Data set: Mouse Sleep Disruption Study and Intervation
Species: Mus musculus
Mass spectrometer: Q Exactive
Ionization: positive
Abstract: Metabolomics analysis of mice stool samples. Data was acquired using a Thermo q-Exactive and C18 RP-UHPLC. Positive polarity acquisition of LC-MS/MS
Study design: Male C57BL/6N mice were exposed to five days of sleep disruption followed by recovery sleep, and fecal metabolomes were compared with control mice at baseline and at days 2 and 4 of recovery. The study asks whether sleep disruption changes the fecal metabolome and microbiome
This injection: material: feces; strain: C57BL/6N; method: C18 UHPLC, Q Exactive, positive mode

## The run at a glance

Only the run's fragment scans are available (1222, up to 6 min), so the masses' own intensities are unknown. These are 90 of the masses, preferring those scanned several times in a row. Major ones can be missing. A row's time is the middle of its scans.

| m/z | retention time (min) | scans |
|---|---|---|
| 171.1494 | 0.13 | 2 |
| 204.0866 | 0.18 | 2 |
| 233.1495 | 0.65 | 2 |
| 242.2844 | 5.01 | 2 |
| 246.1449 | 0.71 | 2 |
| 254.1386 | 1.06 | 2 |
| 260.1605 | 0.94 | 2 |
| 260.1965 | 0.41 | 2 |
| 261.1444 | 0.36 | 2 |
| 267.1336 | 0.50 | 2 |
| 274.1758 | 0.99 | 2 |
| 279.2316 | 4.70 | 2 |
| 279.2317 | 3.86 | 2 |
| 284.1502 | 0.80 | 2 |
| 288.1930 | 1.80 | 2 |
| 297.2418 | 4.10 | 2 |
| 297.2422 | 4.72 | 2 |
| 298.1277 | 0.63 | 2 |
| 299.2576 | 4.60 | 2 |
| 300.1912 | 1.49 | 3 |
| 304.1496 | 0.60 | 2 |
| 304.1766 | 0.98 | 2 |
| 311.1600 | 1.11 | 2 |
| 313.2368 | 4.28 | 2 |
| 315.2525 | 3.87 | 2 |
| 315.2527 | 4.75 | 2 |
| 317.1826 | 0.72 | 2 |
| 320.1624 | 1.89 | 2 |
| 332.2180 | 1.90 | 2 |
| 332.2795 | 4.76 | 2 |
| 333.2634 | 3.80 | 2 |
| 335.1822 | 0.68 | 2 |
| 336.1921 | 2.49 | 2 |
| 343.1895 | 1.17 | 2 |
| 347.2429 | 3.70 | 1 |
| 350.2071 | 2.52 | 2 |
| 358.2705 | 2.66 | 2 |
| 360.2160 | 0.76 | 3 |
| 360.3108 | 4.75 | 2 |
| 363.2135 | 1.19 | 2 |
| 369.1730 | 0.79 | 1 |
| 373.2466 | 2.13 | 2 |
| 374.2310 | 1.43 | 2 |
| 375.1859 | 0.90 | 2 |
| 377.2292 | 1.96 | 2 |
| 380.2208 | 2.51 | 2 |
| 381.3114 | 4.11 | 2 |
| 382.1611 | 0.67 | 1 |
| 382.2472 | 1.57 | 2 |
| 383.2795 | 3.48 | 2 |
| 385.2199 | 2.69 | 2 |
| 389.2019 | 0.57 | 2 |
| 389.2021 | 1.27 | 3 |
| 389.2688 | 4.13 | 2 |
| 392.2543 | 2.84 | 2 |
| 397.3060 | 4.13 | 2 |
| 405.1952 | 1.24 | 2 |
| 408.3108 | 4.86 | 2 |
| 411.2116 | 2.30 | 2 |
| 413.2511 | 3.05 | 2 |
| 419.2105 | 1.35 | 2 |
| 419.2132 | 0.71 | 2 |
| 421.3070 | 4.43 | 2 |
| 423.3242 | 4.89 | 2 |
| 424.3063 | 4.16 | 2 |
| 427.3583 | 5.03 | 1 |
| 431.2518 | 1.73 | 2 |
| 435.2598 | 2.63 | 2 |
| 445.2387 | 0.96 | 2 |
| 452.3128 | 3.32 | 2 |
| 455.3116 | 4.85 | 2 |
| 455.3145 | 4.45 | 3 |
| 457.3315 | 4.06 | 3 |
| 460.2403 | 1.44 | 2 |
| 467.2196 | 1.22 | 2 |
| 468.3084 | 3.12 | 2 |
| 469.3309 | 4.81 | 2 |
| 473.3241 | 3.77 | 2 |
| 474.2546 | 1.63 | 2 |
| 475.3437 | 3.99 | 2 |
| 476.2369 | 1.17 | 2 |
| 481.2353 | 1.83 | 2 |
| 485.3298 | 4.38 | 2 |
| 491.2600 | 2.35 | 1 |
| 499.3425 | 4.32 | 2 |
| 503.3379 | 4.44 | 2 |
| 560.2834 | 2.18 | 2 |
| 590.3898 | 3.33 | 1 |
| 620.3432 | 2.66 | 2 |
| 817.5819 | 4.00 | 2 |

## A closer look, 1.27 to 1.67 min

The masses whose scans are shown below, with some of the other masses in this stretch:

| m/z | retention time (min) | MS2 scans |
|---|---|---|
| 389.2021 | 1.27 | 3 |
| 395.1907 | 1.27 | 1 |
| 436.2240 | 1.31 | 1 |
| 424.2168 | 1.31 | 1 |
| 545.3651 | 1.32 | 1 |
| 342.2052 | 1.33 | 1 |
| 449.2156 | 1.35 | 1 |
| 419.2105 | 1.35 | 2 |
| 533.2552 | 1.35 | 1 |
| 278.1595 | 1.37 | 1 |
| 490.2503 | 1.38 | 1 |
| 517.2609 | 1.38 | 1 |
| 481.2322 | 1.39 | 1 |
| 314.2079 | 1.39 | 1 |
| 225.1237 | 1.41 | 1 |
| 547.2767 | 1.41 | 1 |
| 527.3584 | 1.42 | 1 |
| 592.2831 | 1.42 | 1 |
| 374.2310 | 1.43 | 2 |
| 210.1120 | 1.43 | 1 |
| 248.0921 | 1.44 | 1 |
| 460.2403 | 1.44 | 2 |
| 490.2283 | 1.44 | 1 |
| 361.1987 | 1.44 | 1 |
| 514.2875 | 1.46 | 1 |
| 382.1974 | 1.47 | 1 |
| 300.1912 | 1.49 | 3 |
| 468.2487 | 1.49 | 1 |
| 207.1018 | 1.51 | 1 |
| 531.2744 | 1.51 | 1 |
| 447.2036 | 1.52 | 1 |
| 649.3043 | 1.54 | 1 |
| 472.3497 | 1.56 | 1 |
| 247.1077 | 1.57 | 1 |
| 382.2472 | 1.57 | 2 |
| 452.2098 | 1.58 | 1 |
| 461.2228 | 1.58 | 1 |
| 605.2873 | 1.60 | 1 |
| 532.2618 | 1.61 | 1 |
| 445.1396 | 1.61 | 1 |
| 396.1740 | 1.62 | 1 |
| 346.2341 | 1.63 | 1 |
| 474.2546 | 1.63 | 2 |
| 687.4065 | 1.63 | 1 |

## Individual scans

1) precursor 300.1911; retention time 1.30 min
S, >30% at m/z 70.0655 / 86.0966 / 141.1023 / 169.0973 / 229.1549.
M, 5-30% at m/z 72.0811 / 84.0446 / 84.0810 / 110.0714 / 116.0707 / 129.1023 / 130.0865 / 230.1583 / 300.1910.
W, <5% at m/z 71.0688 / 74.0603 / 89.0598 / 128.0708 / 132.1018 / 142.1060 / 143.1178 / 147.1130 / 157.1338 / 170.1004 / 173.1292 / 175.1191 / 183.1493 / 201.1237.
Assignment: [M+H]+ of C14H25N3O4; a weak lead is Ala-Pro-Ile, CCC(C)C(NC(=O)C1CCCN1C(=O)C(C)N)C(=O)O or something close to it. (p = 0.51). Likely class: Carboxylic acids and derivatives.
Assigned peaks:
- 300.1910 C14H26N3O4+ precursor
- 229.1549 C11H21N2O3+
- 169.0973 C8H13N2O2+
- 141.1023 C7H13N2O+
- 132.1018 C6H14NO2+
- 128.0708 C6H10NO2+
- 116.0707 C5H10NO2+
- 110.0714 C5H8N3+
- 86.0966 C5H12N+
- 84.0810 C5H10N+
- 84.0446 C4H6NO+
- 74.0603 C3H8NO+
- 72.0811 C4H10N+
- 70.0655 C4H8N+
Structure candidates for C14H25N3O4 [M+H]+, most likely first:
- 0.10 Ala-Pro-Ile, CCC(C)C(NC(=O)C1CCCN1C(=O)C(C)N)C(=O)O
- 0.05 Ala-Pro-Leu, CC(C)CC(NC(=O)C1CCCN1C(=O)C(C)N)C(=O)O
- 0.85 something else

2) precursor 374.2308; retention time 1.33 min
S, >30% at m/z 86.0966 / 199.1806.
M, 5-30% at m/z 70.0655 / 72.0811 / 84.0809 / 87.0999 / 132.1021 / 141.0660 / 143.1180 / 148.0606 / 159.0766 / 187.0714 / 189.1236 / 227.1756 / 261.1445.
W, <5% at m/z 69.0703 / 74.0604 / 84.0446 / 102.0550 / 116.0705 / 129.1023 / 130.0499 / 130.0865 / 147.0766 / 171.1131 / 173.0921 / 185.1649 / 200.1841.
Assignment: Likely formula C17H31N3O6 ([M+H]+, ion C17H32N3O6+). (p = 0.99).
Assigned peaks:
- 261.1445 C11H21N2O5+
- 227.1756 C12H23N2O2+
- 199.1806 C11H23N2O+
- 189.1236 C8H17N2O3+
- 187.0714 C7H11N2O4+
- 159.0766 C6H11N2O3+
- 148.0606 C5H10NO4+
- 143.1180 C7H15N2O+
- 141.0660 C6H9N2O2+
- 132.1021 C6H14NO2+
- 86.0966 C5H12N+
- 84.0809 C5H10N+
- 72.0811 C4H10N+
- 70.0655 C4H8N+
Structure candidates for C17H31N3O6 [M+H]+, most likely first:
- 0.11 Leu-Leu-Glu, CC(C)CC(N)C(=O)NC(CC(C)C)C(=O)NC(CCC(=O)O)C(=O)O
- 0.06 Ile-Leu-Glu, CCC(C)C(N)C(=O)NC(CC(C)C)C(=O)NC(CCC(=O)O)C(=O)O
- 0.04 Ile-Ile-Glu, CCC(C)C(N)C(=O)NC(C(=O)NC(CCC(=O)O)C(=O)O)C(C)CC
- 0.79 something else

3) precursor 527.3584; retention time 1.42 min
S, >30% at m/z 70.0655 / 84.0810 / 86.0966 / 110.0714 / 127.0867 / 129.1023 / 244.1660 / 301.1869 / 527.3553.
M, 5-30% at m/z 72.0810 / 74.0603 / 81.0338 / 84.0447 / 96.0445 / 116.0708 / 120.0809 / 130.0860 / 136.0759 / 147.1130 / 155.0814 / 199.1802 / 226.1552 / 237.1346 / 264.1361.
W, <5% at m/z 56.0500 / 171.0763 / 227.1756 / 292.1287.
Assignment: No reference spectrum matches. No confident formula. Fragments with one fitting formula: 147.1130 C6H15N2O2+, 116.0708 C5H10NO2+, 86.0966 C5H12N+, 84.0810 C5H10N+, 84.0447 C4H6NO+, 81.0338 C5H5O+, 74.0603 C3H8NO+, 72.0810 C4H10N+, 70.0655 C4H8N+. Possible markers: 86.0966 (leucine or isoleucine immonium), 84.0810 (lysine or pipecolate immonium), 70.0655 (proline immonium).

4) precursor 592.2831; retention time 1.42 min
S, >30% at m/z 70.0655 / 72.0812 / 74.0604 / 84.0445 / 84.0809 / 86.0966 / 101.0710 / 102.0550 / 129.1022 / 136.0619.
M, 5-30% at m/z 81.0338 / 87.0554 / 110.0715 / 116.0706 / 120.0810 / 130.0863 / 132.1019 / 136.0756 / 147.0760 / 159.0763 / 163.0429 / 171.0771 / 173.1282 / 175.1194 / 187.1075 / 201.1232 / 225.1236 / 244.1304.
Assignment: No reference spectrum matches. No confident formula. Fragments with one fitting formula: 159.0763 C6H11N2O3+, 147.0760 C5H11N2O3+, 116.0706 C5H10NO2+, 102.0550 C4H8NO2+, 101.0710 C4H9N2O+, 87.0554 C3H7N2O+, 86.0966 C5H12N+, 84.0809 C5H10N+, 84.0445 C4H6NO+, 81.0338 C5H5O+, 74.0604 C3H8NO+, 72.0812 C4H10N+, 70.0655 C4H8N+. Possible markers: 86.0966 (leucine or isoleucine immonium), 84.0809 (lysine or pipecolate immonium), 84.0445 (glutamate or glutamine fragment).

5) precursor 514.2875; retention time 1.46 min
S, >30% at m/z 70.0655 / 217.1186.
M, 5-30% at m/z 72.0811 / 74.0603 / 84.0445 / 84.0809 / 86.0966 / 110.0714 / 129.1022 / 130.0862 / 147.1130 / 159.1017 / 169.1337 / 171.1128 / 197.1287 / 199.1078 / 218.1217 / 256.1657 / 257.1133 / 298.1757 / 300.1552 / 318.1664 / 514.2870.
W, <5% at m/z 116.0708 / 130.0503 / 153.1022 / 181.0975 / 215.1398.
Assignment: Likely formula C23H39N5O8 ([M+H]+, ion C23H40N5O8+). (p = 0.97). Likely class: Peptidomimetics.
Assigned peaks:
- 514.2870 C23H40N5O8+ precursor
- 318.1664 C13H24N3O6+
- 300.1552 C13H22N3O5+
- 298.1757 C14H24N3O4+
- 257.1133 C11H17N2O5+
- 256.1657 C12H22N3O3+
- 217.1186 C9H17N2O4+
- 215.1398 C10H19N2O3+
- 199.1078 C9H15N2O3+
- 197.1287 C10H17N2O2+
- 181.0975 C9H13N2O2+
- 171.1128 C8H15N2O2+
- 169.1337 C9H17N2O+
- 159.1017 C8H15O3+
- 153.1022 C8H13N2O+
- 147.1130 C6H15N2O2+
- 130.0503 C5H8NO3+
- 116.0708 C5H10NO2+
- 110.0714 C5H8N3+
- 86.0966 C5H12N+
- 84.0809 C5H10N+
- 84.0445 C4H6NO+
- 74.0603 C3H8NO+
- 72.0811 C4H10N+
- 70.0655 C4H8N+
Structure candidates for C23H39N5O8 [M+H]+, most likely first:
- 0.19 CC(C)C(N)C(=O)N1CCCC1C(=O)NC(C(=O)N1CCCC1C(=O)NC(C(=O)O)C(C)O)C(C)O (in silico)
- 0.81 something else

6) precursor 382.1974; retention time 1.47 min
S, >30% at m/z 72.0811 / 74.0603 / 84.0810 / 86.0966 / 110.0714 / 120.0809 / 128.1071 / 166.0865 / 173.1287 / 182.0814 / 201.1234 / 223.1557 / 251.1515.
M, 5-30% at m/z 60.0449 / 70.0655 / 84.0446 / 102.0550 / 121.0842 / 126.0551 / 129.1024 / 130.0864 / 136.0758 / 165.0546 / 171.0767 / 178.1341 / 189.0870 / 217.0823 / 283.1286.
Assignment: Likely formula C18H27N3O6 ([M+H]+, ion C18H28N3O6+). (p = 0.95). Likely class: Polypeptides.
Assigned peaks:
- 283.1286 C13H19N2O5+
- 251.1515 C14H21NO3+•
- 223.1557 C13H21NO2+•
- 217.0823 C8H13N2O5+
- 201.1234 C9H17N2O3+
- 189.0870 C7H13N2O4+
- 182.0814 C9H12NO3+
- 178.1341 C10H16N3+
- 173.1287 C8H17N2O2+
- 171.0767 C7H11N2O3+
- 166.0865 C9H12NO2+
- 165.0546 C9H9O3+
- 136.0758 C8H10NO+
- 128.1071 C7H14NO+
- 126.0551 C6H8NO2+
- 110.0714 C5H8N3+
- 102.0550 C4H8NO2+
- 86.0966 C5H12N+
- 84.0810 C5H10N+
- 84.0446 C4H6NO+
- 74.0603 C3H8NO+
- 72.0811 C4H10N+
- 70.0655 C4H8N+
- 60.0449 C2H6NO+
Structure candidates for C18H27N3O6 [M+H]+, most likely first:
- 0.52 Val-Thr-Tyr, CC(C)C(N)C(=O)NC(C(=O)NC(Cc1ccc(O)cc1)C(=O)O)C(C)O
- 0.03 Thr-Val-Tyr, CC(C)C(NC(=O)C(N)C(C)O)C(=O)NC(Cc1ccc(O)cc1)C(=O)O
- 0.45 something else

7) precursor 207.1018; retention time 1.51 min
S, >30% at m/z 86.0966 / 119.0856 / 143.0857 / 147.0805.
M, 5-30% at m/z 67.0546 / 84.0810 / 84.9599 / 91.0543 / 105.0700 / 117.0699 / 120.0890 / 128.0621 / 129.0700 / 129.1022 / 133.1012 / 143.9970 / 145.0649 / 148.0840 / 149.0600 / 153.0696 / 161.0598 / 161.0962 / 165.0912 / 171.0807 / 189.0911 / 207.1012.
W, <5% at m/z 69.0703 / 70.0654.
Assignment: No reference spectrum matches. No confident formula. Neutral losses: H2O to 189.0911, CH2O2 to 161.0962, C2H4O2 to 147.0805, CH2O2 + H2O to 143.0857. Fragments with one fitting formula: 143.0857 C11H11+, 133.1012 C10H13+, 129.0700 C10H9+, 119.0856 C9H11+, 117.0699 C9H9+, 105.0700 C8H9+, 91.0543 C7H7+, 86.0966 C5H12N+, 84.0810 C5H10N+, 67.0546 C5H7+. Possible markers: 91.0543 (benzyl or tropylium), 86.0966 (leucine or isoleucine immonium), 84.0810 (lysine or pipecolate immonium).

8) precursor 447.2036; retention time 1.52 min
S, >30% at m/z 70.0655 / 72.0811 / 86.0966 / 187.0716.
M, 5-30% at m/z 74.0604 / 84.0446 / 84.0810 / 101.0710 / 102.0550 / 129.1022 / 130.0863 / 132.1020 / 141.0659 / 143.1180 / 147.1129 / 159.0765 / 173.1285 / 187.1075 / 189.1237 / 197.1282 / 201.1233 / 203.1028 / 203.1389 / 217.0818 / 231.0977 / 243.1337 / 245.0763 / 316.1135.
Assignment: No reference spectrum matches. No confident formula. Fragments with one fitting formula: 159.0765 C6H11N2O3+, 147.1129 C6H15N2O2+, 141.0659 C6H9N2O2+, 102.0550 C4H8NO2+, 101.0710 C4H9N2O+, 86.0966 C5H12N+, 84.0810 C5H10N+, 84.0446 C4H6NO+, 74.0604 C3H8NO+, 72.0811 C4H10N+, 70.0655 C4H8N+. Possible markers: 86.0966 (leucine or isoleucine immonium), 84.0810 (lysine or pipecolate immonium), 84.0446 (glutamate or glutamine fragment).

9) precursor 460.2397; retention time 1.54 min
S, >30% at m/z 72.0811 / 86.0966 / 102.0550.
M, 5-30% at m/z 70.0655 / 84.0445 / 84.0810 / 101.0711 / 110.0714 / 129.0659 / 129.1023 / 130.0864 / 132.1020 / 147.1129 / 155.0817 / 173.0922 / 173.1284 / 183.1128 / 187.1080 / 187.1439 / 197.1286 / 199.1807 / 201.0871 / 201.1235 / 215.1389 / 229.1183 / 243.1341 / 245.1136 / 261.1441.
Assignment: Likely formula C19H33N5O8 ([M+H]+, ion C19H34N5O8+). (p = 0.84).
Assigned peaks:
- 261.1441 C11H21N2O5+
- 245.1136 C10H17N2O5+
- 243.1341 C11H19N2O4+
- 229.1183 C10H17N2O4+
- 215.1389 C10H19N2O3+
- 201.1235 C9H17N2O3+
- 201.0871 C8H13N2O4+
- 199.1807 C11H23N2O+
- 197.1286 C10H17N2O2+
- 187.1439 C9H19N2O2+
- 187.1080 C8H15N2O3+
- 183.1128 C9H15N2O2+
- 173.1284 C8H17N2O2+
- 173.0922 C7H13N2O3+
- 155.0817 C7H11N2O2+
- 147.1129 C6H15N2O2+
- 132.1020 C6H14NO2+
- 129.0659 C5H9N2O2+
- 110.0714 C5H8N3+
- 102.0550 C4H8NO2+
- 101.0711 C4H9N2O+
- 86.0966 C5H12N+
- 84.0810 C5H10N+
- 84.0445 C4H6NO+
- 72.0811 C4H10N+
- 70.0655 C4H8N+

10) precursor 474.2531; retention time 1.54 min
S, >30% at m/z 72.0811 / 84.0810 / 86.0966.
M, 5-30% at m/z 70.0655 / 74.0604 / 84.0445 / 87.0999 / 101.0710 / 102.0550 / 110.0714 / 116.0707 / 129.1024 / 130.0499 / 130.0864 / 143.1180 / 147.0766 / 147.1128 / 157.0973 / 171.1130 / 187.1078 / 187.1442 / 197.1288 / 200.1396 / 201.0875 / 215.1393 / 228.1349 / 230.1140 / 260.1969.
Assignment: Likely formula C20H35N5O8 ([M+H]+, ion C20H36N5O8+). (p = 0.76).
Assigned peaks:
- 260.1969 C12H26N3O3+
- 230.1140 C9H16N3O4+
- 228.1349 C10H18N3O3+
- 215.1393 C10H19N2O3+
- 201.0875 C8H13N2O4+
- 200.1396 C9H18N3O2+
- 197.1288 C10H17N2O2+
- 187.1442 C9H19N2O2+
- 187.1078 C8H15N2O3+
- 171.1130 C8H15N2O2+
- 157.0973 C7H13N2O2+
- 147.1128 C6H15N2O2+
- 147.0766 C5H11N2O3+
- 143.1180 C7H15N2O+
- 130.0499 C5H8NO3+
- 116.0707 C5H10NO2+
- 110.0714 C5H8N3+
- 102.0550 C4H8NO2+
- 101.0710 C4H9N2O+
- 86.0966 C5H12N+
- 84.0810 C5H10N+
- 84.0445 C4H6NO+
- 74.0604 C3H8NO+
- 72.0811 C4H10N+
- 70.0655 C4H8N+

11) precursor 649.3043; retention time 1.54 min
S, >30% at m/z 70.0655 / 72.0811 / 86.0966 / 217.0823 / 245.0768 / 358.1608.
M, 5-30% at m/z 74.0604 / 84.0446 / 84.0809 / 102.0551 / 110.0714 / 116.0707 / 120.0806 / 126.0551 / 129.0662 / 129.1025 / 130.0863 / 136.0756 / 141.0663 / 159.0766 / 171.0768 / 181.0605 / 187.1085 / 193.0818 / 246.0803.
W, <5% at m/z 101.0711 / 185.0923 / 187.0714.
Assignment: Likely formula C26H44N6O13 ([M+H]+, ion C26H45N6O13+). A better scan would help confirm this. (p = 0.83).
Assigned peaks:
- 358.1608 C15H24N3O7+
- 245.0768 C9H13N2O6+
- 193.0818 C6H13N2O5+
- 187.1085 C8H15N2O3+
- 187.0714 C7H11N2O4+
- 185.0923 C8H13N2O3+
- 181.0605 C8H9N2O3+
- 171.0768 C7H11N2O3+
- 159.0766 C6H11N2O3+
- 141.0663 C6H9N2O2+
- 136.0756 C8H10NO+
- 129.0662 C5H9N2O2+
- 126.0551 C6H8NO2+
- 116.0707 C5H10NO2+
- 110.0714 C5H8N3+
- 102.0551 C4H8NO2+
- 101.0711 C4H9N2O+
- 86.0966 C5H12N+
- 84.0809 C5H10N+
- 84.0446 C4H6NO+
- 74.0604 C3H8NO+
- 72.0811 C4H10N+
- 70.0655 C4H8N+

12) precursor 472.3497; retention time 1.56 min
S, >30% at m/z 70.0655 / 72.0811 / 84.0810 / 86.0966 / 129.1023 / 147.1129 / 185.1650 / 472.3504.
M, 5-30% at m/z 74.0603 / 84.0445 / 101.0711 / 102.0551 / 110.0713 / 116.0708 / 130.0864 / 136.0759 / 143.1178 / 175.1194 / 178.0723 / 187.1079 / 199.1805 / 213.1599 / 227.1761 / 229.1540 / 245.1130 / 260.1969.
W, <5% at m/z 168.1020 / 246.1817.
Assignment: Likely formula C23H45N5O5 ([M+H]+, ion C23H46N5O5+). (p = 0.91). Likely class: Polypeptides.
Assigned peaks:
- 472.3504 C23H46N5O5+ precursor
- 260.1969 C12H26N3O3+
- 246.1817 C11H24N3O3+
- 245.1130 C10H17N2O5+
- 229.1540 C11H21N2O3+
- 227.1761 C12H23N2O2+
- 213.1599 C11H21N2O2+
- 199.1805 C11H23N2O+
- 187.1079 C8H15N2O3+
- 185.1650 C10H21N2O+
- 178.0723 C7H8N5O+
- 175.1194 C6H15N4O2+
- 168.1020 C9H14NO2+
- 147.1129 C6H15N2O2+
- 143.1178 C7H15N2O+
- 136.0759 C8H10NO+
- 116.0708 C5H10NO2+
- 110.0713 C5H8N3+
- 102.0551 C4H8NO2+
- 101.0711 C4H9N2O+
- 86.0966 C5H12N+
- 84.0810 C5H10N+
- 84.0445 C4H6NO+
- 74.0603 C3H8NO+
- 72.0811 C4H10N+
- 70.0655 C4H8N+

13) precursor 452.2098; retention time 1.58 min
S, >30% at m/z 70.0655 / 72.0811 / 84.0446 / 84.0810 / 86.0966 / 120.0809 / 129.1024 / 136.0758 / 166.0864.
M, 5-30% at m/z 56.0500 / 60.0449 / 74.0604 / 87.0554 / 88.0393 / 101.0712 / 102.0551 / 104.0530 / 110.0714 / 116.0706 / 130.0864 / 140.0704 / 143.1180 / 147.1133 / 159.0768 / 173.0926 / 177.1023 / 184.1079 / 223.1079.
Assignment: Ion formula probably C23H34NO6S+. The call may need more than this one scan. (p = 0.54).
Assigned peaks:
- 166.0864 C9H12NO2+
- 140.0704 C7H10NO2+
- 136.0758 C8H10NO+
- 116.0706 C5H10NO2+
- 104.0530 C4H10NS+
- 102.0551 C4H8NO2+
- 88.0393 C3H6NO2+
- 86.0966 C5H12N+
- 84.0810 C5H10N+
- 84.0446 C4H6NO+
- 74.0604 C3H8NO+
- 72.0811 C4H10N+
- 70.0655 C4H8N+
- 60.0449 C2H6NO+
- 56.0500 C3H6N+

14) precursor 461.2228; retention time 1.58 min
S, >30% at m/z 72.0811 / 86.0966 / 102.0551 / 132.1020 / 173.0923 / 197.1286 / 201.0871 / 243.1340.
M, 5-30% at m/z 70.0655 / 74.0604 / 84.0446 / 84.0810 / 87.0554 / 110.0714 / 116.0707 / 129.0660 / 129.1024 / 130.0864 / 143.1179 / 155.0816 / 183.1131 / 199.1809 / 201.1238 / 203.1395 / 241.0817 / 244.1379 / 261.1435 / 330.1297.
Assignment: Likely formula C19H32N4O9 ([M+H]+, ion C19H33N4O9+). (p = 0.80). Likely class: Polypeptides. A better scan would help confirm this.
Assigned peaks:
- 330.1297 C13H20N3O7+
- 261.1435 C11H21N2O5+
- 243.1340 C11H19N2O4+
- 241.0817 C10H13N2O5+
- 203.1395 C9H19N2O3+
- 201.1238 C9H17N2O3+
- 201.0871 C8H13N2O4+
- 199.1809 C11H23N2O+
- 197.1286 C10H17N2O2+
- 183.1131 C9H15N2O2+
- 173.0923 C7H13N2O3+
- 155.0816 C7H11N2O2+
- 143.1179 C7H15N2O+
- 132.1020 C6H14NO2+
- 129.0660 C5H9N2O2+
- 116.0707 C5H10NO2+
- 110.0714 C5H8N3+
- 102.0551 C4H8NO2+
- 87.0554 C3H7N2O+
- 86.0966 C5H12N+
- 84.0810 C5H10N+
- 84.0446 C4H6NO+
- 74.0604 C3H8NO+
- 72.0811 C4H10N+
- 70.0655 C4H8N+

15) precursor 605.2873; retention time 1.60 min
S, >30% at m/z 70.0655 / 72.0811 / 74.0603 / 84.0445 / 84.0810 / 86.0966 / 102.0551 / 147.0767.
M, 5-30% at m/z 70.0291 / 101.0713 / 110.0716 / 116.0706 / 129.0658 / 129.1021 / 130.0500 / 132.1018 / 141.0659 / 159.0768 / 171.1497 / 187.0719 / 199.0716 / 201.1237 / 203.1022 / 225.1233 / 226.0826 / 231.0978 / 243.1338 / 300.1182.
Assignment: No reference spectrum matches. No confident formula. Fragments with one fitting formula: 171.1497 C9H19N2O+, 147.0767 C5H11N2O3+, 141.0659 C6H9N2O2+, 130.0500 C5H8NO3+, 129.0658 C5H9N2O2+, 116.0706 C5H10NO2+, 102.0551 C4H8NO2+, 101.0713 C4H9N2O+, 86.0966 C5H12N+, 84.0810 C5H10N+, 84.0445 C4H6NO+, 74.0603 C3H8NO+, 72.0811 C4H10N+, 70.0655 C4H8N+, 70.0291 C3H4NO+. Possible markers: 86.0966 (leucine or isoleucine immonium), 84.0810 (lysine or pipecolate immonium), 84.0445 (glutamate or glutamine fragment).

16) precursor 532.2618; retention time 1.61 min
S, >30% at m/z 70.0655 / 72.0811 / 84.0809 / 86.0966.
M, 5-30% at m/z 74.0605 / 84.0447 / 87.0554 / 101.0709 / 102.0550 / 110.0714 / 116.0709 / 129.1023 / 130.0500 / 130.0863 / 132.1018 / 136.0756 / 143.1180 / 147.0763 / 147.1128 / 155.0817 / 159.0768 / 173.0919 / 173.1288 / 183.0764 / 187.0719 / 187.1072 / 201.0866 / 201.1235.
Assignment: Ion formula probably C22H38N5O10+. A better scan would help confirm this. (p = 0.80).
Assigned peaks:
- 201.1235 C9H17N2O3+
- 201.0866 C8H13N2O4+
- 187.1072 C8H15N2O3+
- 187.0719 C7H11N2O4+
- 183.0764 C8H11N2O3+
- 173.1288 C8H17N2O2+
- 173.0919 C7H13N2O3+
- 159.0768 C6H11N2O3+
- 155.0817 C7H11N2O2+
- 147.1128 C6H15N2O2+
- 147.0763 C5H11N2O3+
- 143.1180 C7H15N2O+
- 136.0756 C8H10NO+
- 132.1018 C6H14NO2+
- 130.0500 C5H8NO3+
- 116.0709 C5H10NO2+
- 110.0714 C5H8N3+
- 102.0550 C4H8NO2+
- 101.0709 C4H9N2O+
- 87.0554 C3H7N2O+
- 86.0966 C5H12N+
- 84.0809 C5H10N+
- 84.0447 C4H6NO+
- 74.0605 C3H8NO+
- 72.0811 C4H10N+
- 70.0655 C4H8N+

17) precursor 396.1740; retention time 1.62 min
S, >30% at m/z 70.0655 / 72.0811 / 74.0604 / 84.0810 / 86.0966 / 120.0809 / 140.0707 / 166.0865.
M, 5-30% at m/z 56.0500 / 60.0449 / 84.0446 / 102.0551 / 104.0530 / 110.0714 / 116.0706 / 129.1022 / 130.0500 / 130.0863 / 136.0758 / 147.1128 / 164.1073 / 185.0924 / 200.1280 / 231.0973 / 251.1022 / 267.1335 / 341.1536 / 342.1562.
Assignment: Likely formula C18H25N3O7 ([M+H]+, ion C18H26N3O7+). (p = 0.96).
Assigned peaks:
- 267.1335 C13H19N2O4+
- 251.1022 C12H15N2O4+
- 231.0973 C9H15N2O5+
- 200.1280 C10H18NO3+
- 185.0924 C8H13N2O3+
- 166.0865 C9H12NO2+
- 164.1073 C10H14NO+
- 147.1128 C6H15N2O2+
- 140.0707 C7H10NO2+
- 136.0758 C8H10NO+
- 130.0500 C5H8NO3+
- 116.0706 C5H10NO2+
- 110.0714 C5H8N3+
- 102.0551 C4H8NO2+
- 86.0966 C5H12N+
- 84.0810 C5H10N+
- 84.0446 C4H6NO+
- 74.0604 C3H8NO+
- 72.0811 C4H10N+
- 70.0655 C4H8N+
- 60.0449 C2H6NO+
- 56.0500 C3H6N+
Structure candidates for C18H25N3O7 [M+H]+, most likely first:
- 0.48 Glu-Thr-Phe, CC(O)C(NC(=O)C(N)CCC(=O)O)C(=O)NC(Cc1ccccc1)C(=O)O
- 0.04 Thr-Glu-Phe, CC(O)C(N)C(=O)NC(CCC(=O)O)C(=O)NC(Cc1ccccc1)C(=O)O
- 0.48 something else

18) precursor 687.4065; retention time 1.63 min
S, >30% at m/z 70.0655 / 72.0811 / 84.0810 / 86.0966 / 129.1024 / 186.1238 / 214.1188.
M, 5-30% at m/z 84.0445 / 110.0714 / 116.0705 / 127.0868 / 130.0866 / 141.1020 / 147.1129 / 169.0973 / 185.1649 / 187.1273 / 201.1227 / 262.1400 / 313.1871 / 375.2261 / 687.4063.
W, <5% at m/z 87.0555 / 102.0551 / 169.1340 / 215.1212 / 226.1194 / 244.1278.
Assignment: Likely formula C30H54N8O10 ([M+H]+, ion C30H55N8O10+). (p = 0.98). Likely class: Peptidomimetics.
Assigned peaks:
- 687.4063 C30H55N8O10+ precursor
- 214.1188 C9H16N3O3+
- 201.1227 C9H17N2O3+
- 186.1238 C8H16N3O2+
- 185.1649 C10H21N2O+
- 169.0973 C8H13N2O2+
- 147.1129 C6H15N2O2+
- 141.1020 C7H13N2O+
- 127.0868 C6H11N2O+
- 116.0705 C5H10NO2+
- 110.0714 C5H8N3+
- 86.0966 C5H12N+
- 84.0810 C5H10N+
- 84.0445 C4H6NO+
- 72.0811 C4H10N+
- 70.0655 C4H8N+

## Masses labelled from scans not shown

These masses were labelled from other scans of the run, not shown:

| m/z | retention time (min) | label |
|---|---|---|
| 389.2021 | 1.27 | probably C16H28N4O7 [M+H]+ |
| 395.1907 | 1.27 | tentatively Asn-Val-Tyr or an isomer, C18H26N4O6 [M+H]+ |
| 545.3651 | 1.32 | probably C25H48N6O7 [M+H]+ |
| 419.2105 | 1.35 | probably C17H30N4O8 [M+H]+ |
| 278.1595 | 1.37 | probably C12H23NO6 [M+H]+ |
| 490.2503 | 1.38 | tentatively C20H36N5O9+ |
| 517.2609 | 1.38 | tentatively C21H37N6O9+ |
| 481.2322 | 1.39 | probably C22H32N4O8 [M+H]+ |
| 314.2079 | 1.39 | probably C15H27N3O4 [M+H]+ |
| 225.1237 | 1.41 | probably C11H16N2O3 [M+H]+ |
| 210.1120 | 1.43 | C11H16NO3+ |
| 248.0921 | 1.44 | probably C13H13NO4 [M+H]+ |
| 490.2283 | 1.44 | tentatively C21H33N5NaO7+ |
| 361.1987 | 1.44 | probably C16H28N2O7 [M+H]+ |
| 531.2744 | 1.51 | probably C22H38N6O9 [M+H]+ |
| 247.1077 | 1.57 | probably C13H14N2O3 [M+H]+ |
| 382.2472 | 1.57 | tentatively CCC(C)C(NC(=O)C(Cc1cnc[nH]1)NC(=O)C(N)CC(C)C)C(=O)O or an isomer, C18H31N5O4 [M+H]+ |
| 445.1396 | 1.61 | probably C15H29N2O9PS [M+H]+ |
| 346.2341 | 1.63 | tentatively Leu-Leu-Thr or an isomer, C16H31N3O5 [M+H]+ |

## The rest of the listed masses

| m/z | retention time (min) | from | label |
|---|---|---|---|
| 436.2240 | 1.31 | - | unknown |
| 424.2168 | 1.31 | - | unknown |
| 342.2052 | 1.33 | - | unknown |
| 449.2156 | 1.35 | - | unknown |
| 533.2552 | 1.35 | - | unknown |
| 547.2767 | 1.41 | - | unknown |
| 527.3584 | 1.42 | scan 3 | unknown |
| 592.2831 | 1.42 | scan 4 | unknown |
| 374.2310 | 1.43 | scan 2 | probably C17H31N3O6 [M+H]+ |
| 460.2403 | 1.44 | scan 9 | probably C19H33N5O8 [M+H]+ |
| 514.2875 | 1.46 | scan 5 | probably C23H39N5O8 [M+H]+ |
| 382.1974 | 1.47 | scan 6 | probably C18H27N3O6 [M+H]+ |
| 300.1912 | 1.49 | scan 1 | tentatively Ala-Pro-Ile or an isomer, C14H25N3O4 [M+H]+ |
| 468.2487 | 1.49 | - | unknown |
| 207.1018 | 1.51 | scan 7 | unknown |
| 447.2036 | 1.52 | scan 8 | unknown |
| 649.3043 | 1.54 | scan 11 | probably C26H44N6O13 [M+H]+ |
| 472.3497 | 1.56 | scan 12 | probably C23H45N5O5 [M+H]+ |
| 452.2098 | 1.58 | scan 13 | tentatively C23H34NO6S+ |
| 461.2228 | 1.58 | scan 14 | probably C19H32N4O9 [M+H]+ |
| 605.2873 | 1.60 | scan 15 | unknown |
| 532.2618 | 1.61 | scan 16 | tentatively C22H38N5O10+ |
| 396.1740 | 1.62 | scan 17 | probably C18H25N3O7 [M+H]+ |
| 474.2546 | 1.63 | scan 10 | probably C20H35N5O8 [M+H]+ |
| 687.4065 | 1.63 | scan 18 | probably C30H54N8O10 [M+H]+ |